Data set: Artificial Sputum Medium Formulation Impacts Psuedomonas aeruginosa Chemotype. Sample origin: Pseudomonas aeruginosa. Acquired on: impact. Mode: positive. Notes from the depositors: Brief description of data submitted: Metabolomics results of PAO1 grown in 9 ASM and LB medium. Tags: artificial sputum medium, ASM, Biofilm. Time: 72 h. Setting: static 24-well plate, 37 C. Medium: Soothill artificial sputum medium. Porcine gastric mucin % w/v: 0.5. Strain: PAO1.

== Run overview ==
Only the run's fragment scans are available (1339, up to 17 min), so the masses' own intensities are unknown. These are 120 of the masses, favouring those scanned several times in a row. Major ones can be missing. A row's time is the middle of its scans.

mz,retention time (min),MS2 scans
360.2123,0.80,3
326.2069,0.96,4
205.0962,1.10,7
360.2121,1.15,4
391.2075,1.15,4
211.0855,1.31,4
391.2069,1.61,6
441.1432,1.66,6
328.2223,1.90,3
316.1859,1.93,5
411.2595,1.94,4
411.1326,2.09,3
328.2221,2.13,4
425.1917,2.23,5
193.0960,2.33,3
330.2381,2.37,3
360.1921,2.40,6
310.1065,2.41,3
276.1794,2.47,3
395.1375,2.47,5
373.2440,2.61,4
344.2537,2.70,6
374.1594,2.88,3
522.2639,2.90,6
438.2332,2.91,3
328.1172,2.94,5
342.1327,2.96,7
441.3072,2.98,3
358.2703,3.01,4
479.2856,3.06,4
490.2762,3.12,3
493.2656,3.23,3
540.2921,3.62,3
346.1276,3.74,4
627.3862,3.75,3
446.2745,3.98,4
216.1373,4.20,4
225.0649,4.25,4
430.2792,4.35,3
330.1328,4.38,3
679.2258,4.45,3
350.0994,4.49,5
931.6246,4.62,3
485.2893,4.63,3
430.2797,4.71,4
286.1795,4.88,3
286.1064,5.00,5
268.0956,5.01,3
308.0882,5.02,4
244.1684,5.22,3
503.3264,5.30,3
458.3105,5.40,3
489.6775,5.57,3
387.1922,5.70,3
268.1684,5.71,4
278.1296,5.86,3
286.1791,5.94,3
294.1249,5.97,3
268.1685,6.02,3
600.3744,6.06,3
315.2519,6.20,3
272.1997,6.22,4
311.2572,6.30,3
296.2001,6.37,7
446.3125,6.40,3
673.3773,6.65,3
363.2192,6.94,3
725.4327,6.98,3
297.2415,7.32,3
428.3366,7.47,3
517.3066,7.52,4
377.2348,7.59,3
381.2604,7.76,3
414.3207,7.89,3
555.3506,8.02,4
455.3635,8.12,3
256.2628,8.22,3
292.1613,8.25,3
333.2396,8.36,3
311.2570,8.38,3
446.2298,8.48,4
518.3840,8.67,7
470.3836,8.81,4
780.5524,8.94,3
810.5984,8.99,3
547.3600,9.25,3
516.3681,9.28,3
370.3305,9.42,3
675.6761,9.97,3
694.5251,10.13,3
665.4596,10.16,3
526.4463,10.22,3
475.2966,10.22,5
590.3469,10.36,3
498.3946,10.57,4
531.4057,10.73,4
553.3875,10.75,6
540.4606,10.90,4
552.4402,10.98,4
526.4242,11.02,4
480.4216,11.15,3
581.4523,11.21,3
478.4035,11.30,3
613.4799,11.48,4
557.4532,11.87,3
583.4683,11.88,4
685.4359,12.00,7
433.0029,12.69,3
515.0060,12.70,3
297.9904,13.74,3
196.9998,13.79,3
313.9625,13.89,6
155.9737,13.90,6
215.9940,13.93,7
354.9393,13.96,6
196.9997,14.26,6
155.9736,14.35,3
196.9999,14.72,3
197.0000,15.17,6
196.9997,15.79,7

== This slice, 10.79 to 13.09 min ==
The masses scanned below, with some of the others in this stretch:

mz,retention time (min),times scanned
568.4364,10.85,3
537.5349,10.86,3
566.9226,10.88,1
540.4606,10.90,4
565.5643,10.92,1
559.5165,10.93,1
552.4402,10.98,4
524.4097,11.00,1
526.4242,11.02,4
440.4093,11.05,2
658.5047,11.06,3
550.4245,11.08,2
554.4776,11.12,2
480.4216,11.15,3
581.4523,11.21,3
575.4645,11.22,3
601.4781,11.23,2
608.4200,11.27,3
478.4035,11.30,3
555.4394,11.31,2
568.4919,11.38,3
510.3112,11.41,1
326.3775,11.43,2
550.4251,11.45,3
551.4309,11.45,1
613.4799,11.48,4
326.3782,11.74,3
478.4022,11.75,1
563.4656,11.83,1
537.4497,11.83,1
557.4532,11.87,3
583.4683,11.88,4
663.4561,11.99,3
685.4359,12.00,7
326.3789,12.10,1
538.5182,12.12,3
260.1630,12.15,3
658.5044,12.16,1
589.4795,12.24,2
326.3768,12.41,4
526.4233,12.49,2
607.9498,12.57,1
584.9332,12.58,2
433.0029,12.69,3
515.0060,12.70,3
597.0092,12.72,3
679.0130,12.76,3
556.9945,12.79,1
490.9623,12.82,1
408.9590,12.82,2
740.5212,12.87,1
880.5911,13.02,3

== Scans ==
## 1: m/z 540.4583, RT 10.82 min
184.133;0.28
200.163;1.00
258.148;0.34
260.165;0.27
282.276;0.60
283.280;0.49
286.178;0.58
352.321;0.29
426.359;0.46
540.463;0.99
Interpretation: Candidate ion formulas, none certain: C32H62NO5+, score 0.70. If C32H62NO5+: fragments: 426.359 C25H48NO4+, 352.321 C22H42NO2+, 282.276 C18H36NO+, 260.165 C16H22NO2+, 200.163 C11H22NO2+, 184.133 C10H18NO2+. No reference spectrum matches.

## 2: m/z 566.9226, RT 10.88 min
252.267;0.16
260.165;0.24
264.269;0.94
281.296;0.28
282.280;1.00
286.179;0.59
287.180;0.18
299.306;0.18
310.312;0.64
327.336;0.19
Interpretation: No formula scored well. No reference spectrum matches.

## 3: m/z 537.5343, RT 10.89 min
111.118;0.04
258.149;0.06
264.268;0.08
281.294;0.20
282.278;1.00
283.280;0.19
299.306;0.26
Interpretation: [M+H]+ of C34H68N2O2; a weak lead is N-[2-(hexadecanoylamino)ethyl]hexadecanamide, CCCCCCCCCCCCCCCC(=O)NCCNC(=O)CCCCCCCCCCCCCCC or something close to it.
Annotated peaks: 299.306 C18H39N2O+; 282.278 C18H36NO+; 281.294 C18H37N2+; 264.268 C18H34N+

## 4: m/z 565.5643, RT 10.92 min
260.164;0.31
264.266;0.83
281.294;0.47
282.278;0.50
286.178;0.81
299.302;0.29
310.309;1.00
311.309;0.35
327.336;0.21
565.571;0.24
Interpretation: Tentative composition C36H73N2O2+.
Annotated peaks: 565.571 C36H73N2O2+ (precursor); 327.336 C20H43N2O+; 310.309 C20H40NO+; 299.302 C18H39N2O+; 282.278 C18H36NO+; 281.294 C18H37N2+; 264.266 C18H34N+
Structure candidates for C36H72N2O2 [M+H]+, most likely first: N-[2-(hexadecanoylamino)ethyl]octadecanamide, CCCCCCCCCCCCCCCCCC(=O)NCCNC(=O)CCCCCCCCCCCCCCC (38%); N-[4-(hexadecanoylamino)butyl]hexadecanamide, CCCCCCCCCCCCCCCC(=O)NCCCCNC(=O)CCCCCCCCCCCCCCC (3%); other (59%)

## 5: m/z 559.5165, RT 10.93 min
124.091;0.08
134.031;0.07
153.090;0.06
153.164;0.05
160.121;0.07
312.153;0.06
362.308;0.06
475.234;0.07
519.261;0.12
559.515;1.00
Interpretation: Elutes with scan 3, and the two masses fit one molecule, C34H68N2O2, as [M+H]+ there and [M+Na]+ here. So this ion is probably C34H68N2NaO2+.

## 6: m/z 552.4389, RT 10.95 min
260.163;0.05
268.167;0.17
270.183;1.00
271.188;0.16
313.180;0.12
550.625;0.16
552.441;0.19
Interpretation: Tentative composition C36H58NO3+.
Annotated peaks: 552.441 C36H58NO3+ (precursor); 313.180 C20H25O3+; 270.183 C18H24NO+; 268.167 C18H22NO+; 260.163 C16H22NO2+

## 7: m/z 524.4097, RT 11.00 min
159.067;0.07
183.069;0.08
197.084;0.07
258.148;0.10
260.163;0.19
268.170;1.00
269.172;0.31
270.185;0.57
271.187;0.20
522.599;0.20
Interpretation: Tentative composition C34H54NO3+.
Annotated peaks: 270.185 C18H24NO+; 268.170 C18H22NO+; 260.163 C16H22NO2+; 258.148 C16H20NO2+

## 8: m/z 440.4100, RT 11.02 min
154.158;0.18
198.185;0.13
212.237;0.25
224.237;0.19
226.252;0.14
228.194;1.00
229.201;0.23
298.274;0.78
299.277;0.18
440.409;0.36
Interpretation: Candidate ion formulas, none certain: C27H54NO3+, score 0.70. If right, neutral C27H53NO3, [M+H]+. If C27H54NO3+: peaks explained: 298.274 C18H36NO2+, 228.194 C13H26NO2+, 226.252 C15H32N+, 224.237 C15H30N+, 212.237 C14H30N+, 198.185 C12H24NO+, 154.158 C10H20N+. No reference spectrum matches.

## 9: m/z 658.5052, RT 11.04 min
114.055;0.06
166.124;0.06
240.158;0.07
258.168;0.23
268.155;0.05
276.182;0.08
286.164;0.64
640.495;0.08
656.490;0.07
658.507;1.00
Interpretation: Losses from the precursor: H2O to 640.495. By mass alone: 114.055 C5H8NO2+. No formula scored well. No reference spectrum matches.

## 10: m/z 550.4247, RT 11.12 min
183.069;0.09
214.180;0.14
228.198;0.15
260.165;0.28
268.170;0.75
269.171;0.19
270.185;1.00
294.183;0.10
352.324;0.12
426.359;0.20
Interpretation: No formula scored well. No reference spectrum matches.

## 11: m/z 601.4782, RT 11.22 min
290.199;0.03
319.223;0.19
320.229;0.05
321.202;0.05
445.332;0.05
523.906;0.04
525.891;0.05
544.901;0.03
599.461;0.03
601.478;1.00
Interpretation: Tentative composition C38H65O5+. A better scan would help confirm this.
Annotated peaks: 601.478 C38H65O5+ (precursor); 445.332 C28H45O4+; 321.202 C19H29O4+; 319.223 C20H31O3+

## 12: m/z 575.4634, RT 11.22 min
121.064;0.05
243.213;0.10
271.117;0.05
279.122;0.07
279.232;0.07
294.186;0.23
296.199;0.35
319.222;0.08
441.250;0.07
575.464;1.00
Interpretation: No formula scored well. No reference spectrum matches.

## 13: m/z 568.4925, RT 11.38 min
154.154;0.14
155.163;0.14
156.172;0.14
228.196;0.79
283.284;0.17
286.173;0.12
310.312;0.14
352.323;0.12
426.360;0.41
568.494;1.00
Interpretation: Tentative composition C34H66NO5+.
Annotated peaks: 568.494 C34H66NO5+ (precursor); 426.360 C25H48NO4+; 228.196 C13H26NO2+

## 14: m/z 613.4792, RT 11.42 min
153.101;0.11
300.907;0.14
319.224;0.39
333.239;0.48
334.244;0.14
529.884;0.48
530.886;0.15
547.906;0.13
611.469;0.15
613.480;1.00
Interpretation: Tentative composition C39H65O5+.

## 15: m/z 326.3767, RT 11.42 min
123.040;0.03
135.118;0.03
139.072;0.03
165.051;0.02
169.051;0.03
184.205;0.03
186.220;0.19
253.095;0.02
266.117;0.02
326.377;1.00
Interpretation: [M]+ of C22H48N; a weak lead is Didecyl-dimethylammonium, CCCCCCCCCC[N+](C)(C)CCCCCCCCCC or something close to it.
Annotated peaks: 326.377 C22H48N+ (precursor); 186.220 C12H28N+; 184.205 C12H26N+

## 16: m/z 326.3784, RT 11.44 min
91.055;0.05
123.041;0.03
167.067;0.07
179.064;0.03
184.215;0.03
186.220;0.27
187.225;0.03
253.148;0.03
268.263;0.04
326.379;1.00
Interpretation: [M]+ of C22H48N; a weak lead is Didecyl-dimethylammonium, CCCCCCCCCC[N+](C)(C)CCCCCCCCCC or something close to it.

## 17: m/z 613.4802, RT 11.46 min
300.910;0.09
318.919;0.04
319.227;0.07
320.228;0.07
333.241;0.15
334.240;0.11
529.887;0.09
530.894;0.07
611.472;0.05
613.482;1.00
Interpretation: Tentative composition C39H65O5+.

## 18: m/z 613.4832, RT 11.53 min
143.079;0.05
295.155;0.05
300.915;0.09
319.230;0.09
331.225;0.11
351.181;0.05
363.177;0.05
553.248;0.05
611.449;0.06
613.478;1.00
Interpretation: Tentative composition C39H65O5+. A better scan would help confirm this.

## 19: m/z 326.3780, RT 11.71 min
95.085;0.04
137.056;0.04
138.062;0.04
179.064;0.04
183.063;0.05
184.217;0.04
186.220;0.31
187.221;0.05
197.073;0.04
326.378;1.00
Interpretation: [M]+ of C22H48N; a weak lead is Didecyl-dimethylammonium, CCCCCCCCCC[N+](C)(C)CCCCCCCCCC or something close to it.
Annotated peaks: 326.378 C22H48N+ (precursor); 186.220 C12H28N+
Structure candidates for C22H48N [M]+, most likely first: Didecyl-dimethylammonium, CCCCCCCCCC[N+](C)(C)CCCCCCCCCC (33%); other (67%)

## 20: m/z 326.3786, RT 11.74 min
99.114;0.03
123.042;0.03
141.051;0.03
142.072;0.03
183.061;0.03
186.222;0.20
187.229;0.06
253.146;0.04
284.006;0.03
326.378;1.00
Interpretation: [M]+ of C22H48N; a weak lead is Didecyl-dimethylammonium, CCCCCCCCCC[N+](C)(C)CCCCCCCCCC or something close to it.

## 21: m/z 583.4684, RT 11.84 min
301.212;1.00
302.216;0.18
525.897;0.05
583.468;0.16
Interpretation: Tentative composition C36H64NaO4+. A better scan would help confirm this.
Annotated peaks: 583.468 C36H64NaO4+ (precursor); 301.212 C18H30NaO2+

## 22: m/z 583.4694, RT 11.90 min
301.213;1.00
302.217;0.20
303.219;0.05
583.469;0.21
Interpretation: Tentative composition C36H64NaO4+. A better scan would help confirm this.

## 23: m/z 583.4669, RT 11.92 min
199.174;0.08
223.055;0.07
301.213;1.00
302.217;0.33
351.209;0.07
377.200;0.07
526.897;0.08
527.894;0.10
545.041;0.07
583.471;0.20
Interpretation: Tentative composition C36H64NaO4+. A better scan would help confirm this.

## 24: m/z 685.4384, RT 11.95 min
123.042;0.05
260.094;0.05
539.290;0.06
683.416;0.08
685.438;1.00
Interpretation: Tentative composition C42H63NaO4P+. This ion alone may not settle the call.

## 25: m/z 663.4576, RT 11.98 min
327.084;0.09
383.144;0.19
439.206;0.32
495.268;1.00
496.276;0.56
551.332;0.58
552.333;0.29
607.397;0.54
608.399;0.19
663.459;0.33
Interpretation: Tris(2,4-di-tert-butylphenyl)phosphate, C42H63O4P, [M+H]+, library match (level 2). SMILES CC(C)(C)c1ccc(OP(=O)(Oc2ccc(C(C)(C)C)cc2C(C)(C)C)Oc2ccc(C(C)(C)C)cc2C(C)(C)C)c(C(C)(C)C)c1.
Annotated peaks: 495.268 C30H40O4P+

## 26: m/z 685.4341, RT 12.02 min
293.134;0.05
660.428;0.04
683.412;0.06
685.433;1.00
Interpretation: Comes out with scan 25, and the two masses fit one molecule, C42H63O4P, as [M+H]+ there and [M+Na]+ here. So this ion is probably C42H63NaO4P+.

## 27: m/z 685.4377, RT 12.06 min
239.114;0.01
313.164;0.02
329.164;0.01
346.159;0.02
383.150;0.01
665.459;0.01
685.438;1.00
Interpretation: Elutes with scan 25, and the two masses fit one molecule, C42H63O4P, as [M+H]+ there and [M+Na]+ here. So this ion is probably C42H63NaO4P+.

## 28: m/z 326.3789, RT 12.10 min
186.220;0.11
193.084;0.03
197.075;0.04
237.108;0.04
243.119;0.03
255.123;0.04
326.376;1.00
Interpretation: [M]+ of C22H48N; a weak lead is Didecyl-dimethylammonium, CCCCCCCCCC[N+](C)(C)CCCCCCCCCC or something close to it.

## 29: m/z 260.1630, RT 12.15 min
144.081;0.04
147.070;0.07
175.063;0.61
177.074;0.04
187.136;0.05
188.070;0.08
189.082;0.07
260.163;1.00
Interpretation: Tentatively 2-heptyl-3-hydroxy-4(1H)-Quinolone, CCCCCCCc1nc2ccccc2c(O)c1O (C16H21NO2, [M+H]+).
Annotated peaks: 260.163 C16H22NO2+ (precursor); 188.070 C11H10NO2+ (loss of C5H12); 144.081 C10H10N+
Structure candidates for C16H21NO2 [M+H]+, most likely first: 2-heptyl-3-hydroxy-4(1H)-Quinolone, CCCCCCCc1nc2ccccc2c(O)c1O (63%); 2-heptan-2-yl-3-hydroxy-1H-quinolin-4-one, CCCCCC(C)c1[nH]c2ccccc2c(=O)c1O (5%); other (32%)

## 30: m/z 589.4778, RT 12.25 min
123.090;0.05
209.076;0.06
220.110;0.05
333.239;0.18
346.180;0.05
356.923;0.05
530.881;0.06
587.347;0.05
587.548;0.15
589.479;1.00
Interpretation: Tentative composition C37H65O5+. A better scan would help confirm this.

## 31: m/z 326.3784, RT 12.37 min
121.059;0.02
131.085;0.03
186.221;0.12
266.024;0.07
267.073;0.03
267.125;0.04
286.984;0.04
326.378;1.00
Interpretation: [M]+ of C22H48N; a weak lead is Didecyl-dimethylammonium, CCCCCCCCCC[N+](C)(C)CCCCCCCCCC or something close to it.

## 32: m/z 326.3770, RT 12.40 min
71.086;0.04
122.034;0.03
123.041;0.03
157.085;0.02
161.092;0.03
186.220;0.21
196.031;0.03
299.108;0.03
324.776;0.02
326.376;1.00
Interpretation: [M]+ of C22H48N; a weak lead is Didecyl-dimethylammonium, CCCCCCCCCC[N+](C)(C)CCCCCCCCCC or something close to it.

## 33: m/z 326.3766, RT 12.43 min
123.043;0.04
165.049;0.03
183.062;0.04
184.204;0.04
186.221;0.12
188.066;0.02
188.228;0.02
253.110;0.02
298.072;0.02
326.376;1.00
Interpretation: [M]+ of C22H48N; a weak lead is Didecyl-dimethylammonium, CCCCCCCCCC[N+](C)(C)CCCCCCCCCC or something close to it.

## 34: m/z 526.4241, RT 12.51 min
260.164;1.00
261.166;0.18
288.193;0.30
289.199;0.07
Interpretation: Tentative composition C34H56NO3+.
Annotated peaks: 288.193 C18H26NO2+; 260.164 C16H22NO2+

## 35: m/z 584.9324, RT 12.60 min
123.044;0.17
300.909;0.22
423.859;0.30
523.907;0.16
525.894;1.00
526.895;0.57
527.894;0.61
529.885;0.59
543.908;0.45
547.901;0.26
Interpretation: Reads as inorganic or metal-containing ion.

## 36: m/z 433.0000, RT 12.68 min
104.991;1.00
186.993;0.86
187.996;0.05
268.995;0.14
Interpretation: Probably not a sample metabolite as such: salt cluster ion, C10H15O10Na6+.

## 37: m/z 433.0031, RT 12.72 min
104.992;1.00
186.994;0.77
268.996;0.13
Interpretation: Probably not a sample metabolite as such: salt cluster ion, C10H15O10Na6+.

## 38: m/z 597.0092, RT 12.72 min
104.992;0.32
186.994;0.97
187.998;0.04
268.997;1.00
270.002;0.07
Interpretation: Probably not a sample metabolite as such: salt cluster ion, C14H21O14Na8+.

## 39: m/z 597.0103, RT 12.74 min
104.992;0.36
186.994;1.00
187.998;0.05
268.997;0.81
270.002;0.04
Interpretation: Probably not a sample metabolite as such: salt cluster ion, C14H21O14Na8+.

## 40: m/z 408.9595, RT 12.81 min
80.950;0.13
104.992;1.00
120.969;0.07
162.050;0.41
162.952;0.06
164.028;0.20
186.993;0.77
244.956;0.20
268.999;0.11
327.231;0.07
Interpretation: Probably not a sample metabolite as such: salt cluster ion, C8H12O8ClNa6+.

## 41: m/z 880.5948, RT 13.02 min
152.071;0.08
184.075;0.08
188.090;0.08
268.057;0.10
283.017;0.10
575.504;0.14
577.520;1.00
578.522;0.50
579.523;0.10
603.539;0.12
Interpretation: C45H87NO13P+; most likely C45H86NO13P as [M+H]+. No structure assigned. Likely class: Glycerophospholipids. A better scan would help confirm this.
Annotated peaks: 578.522 C33H73NO4P+; 577.520 C37H69O4+; 575.504 C37H67O4+; 188.090 C8H14NO4+; 184.075 C12H10NO+

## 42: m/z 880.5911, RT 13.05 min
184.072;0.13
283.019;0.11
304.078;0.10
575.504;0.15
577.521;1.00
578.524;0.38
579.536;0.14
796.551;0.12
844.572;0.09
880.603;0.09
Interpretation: Tentative composition C45H87NO13P+.
Annotated peaks: 579.536 C37H71O4+; 577.521 C37H69O4+; 575.504 C37H67O4+; 283.019 C8H12O9P+; 184.072 C5H15NO4P+

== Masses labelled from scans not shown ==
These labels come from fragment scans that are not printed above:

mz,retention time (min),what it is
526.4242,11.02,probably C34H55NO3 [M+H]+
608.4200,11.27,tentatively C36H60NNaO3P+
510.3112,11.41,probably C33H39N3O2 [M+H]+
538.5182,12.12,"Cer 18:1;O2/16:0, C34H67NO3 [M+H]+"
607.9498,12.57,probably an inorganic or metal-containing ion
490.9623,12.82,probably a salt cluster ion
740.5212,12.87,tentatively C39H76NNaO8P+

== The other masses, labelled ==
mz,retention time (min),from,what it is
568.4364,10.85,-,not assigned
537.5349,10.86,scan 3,"tentatively N-[2-(hexadecanoylamino)ethyl]hexadecanamide or an isomer, C34H68N2O2 [M+H]+, usually a lab contaminant"
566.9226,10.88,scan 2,not assigned
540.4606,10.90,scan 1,not assigned
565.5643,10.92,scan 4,tentatively C36H73N2O2+
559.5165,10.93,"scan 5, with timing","probably [M+Na]+ of the molecule that gives 537.5349 (tentatively N-[2-(hexadecanoylamino)ethyl]hexadecanamide or an isomer), usually a lab contaminant"
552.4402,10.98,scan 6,tentatively C36H58NO3+
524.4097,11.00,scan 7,tentatively C34H54NO3+
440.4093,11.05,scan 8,not assigned
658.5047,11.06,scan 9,not assigned
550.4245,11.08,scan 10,not assigned
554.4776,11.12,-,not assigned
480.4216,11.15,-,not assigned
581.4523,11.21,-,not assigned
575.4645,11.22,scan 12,not assigned
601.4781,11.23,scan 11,tentatively C38H65O5+
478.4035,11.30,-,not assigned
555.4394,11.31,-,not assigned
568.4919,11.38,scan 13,tentatively C34H66NO5+
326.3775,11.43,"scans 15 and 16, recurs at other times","tentatively Didecyl-dimethylammonium or an isomer, C22H48N [M]+, usually a lab contaminant (perhaps background, or a peak's tail)"
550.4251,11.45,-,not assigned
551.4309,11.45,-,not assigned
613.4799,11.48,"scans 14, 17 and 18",tentatively C39H65O5+
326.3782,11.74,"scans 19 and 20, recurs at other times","tentatively Didecyl-dimethylammonium or an isomer, C22H48N [M]+, usually a lab contaminant (perhaps background, or a peak's tail)"
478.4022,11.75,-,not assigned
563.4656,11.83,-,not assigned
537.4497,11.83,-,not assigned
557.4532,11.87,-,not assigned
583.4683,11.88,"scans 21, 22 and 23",tentatively C36H64NaO4+
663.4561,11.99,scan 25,"putatively Tris(2,4-di-tert-butylphenyl)phosphate, C42H63O4P [M+H]+, usually a lab contaminant"
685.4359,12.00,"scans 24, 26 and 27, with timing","probably [M+Na]+ of the molecule that gives 663.4561 (putatively Tris(2,4-di-tert-butylphenyl)phosphate), usually a lab contaminant"
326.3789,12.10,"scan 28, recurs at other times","tentatively Didecyl-dimethylammonium or an isomer, C22H48N [M]+, usually a lab contaminant (perhaps background, or a peak's tail)"
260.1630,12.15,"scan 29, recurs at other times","tentatively 2-heptyl-3-hydroxy-4(1H)-Quinolone, C16H21NO2 [M+H]+ (perhaps background, or a peak's tail)"
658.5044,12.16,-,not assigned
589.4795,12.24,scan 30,tentatively C37H65O5+
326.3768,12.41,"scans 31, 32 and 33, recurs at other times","tentatively Didecyl-dimethylammonium or an isomer, C22H48N [M]+, usually a lab contaminant (perhaps background, or a peak's tail)"
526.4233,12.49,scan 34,tentatively C34H56NO3+
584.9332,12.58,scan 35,probably an inorganic or metal-containing ion
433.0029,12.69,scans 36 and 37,probably a salt cluster ion
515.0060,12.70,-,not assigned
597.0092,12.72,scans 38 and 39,probably a salt cluster ion
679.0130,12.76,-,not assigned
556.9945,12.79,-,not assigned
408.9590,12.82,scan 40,probably a salt cluster ion
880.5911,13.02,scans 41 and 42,probably C45H86NO13P [M+H]+

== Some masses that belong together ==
- At 10.86 min, 2 masses probably come from one molecule, tentatively N-[2-(hexadecanoylamino)ethyl]hexadecanamide or an isomer (C34H68N2O2), usually a lab contaminant: 537.5349 [M+H]+ and 559.5165 [M+Na]+.
- At 11.99 min, 2 masses probably come from one molecule, putatively Tris(2,4-di-tert-butylphenyl)phosphate (C42H63O4P), usually a lab contaminant: 663.4561 [M+H]+ and 685.4359 [M+Na]+.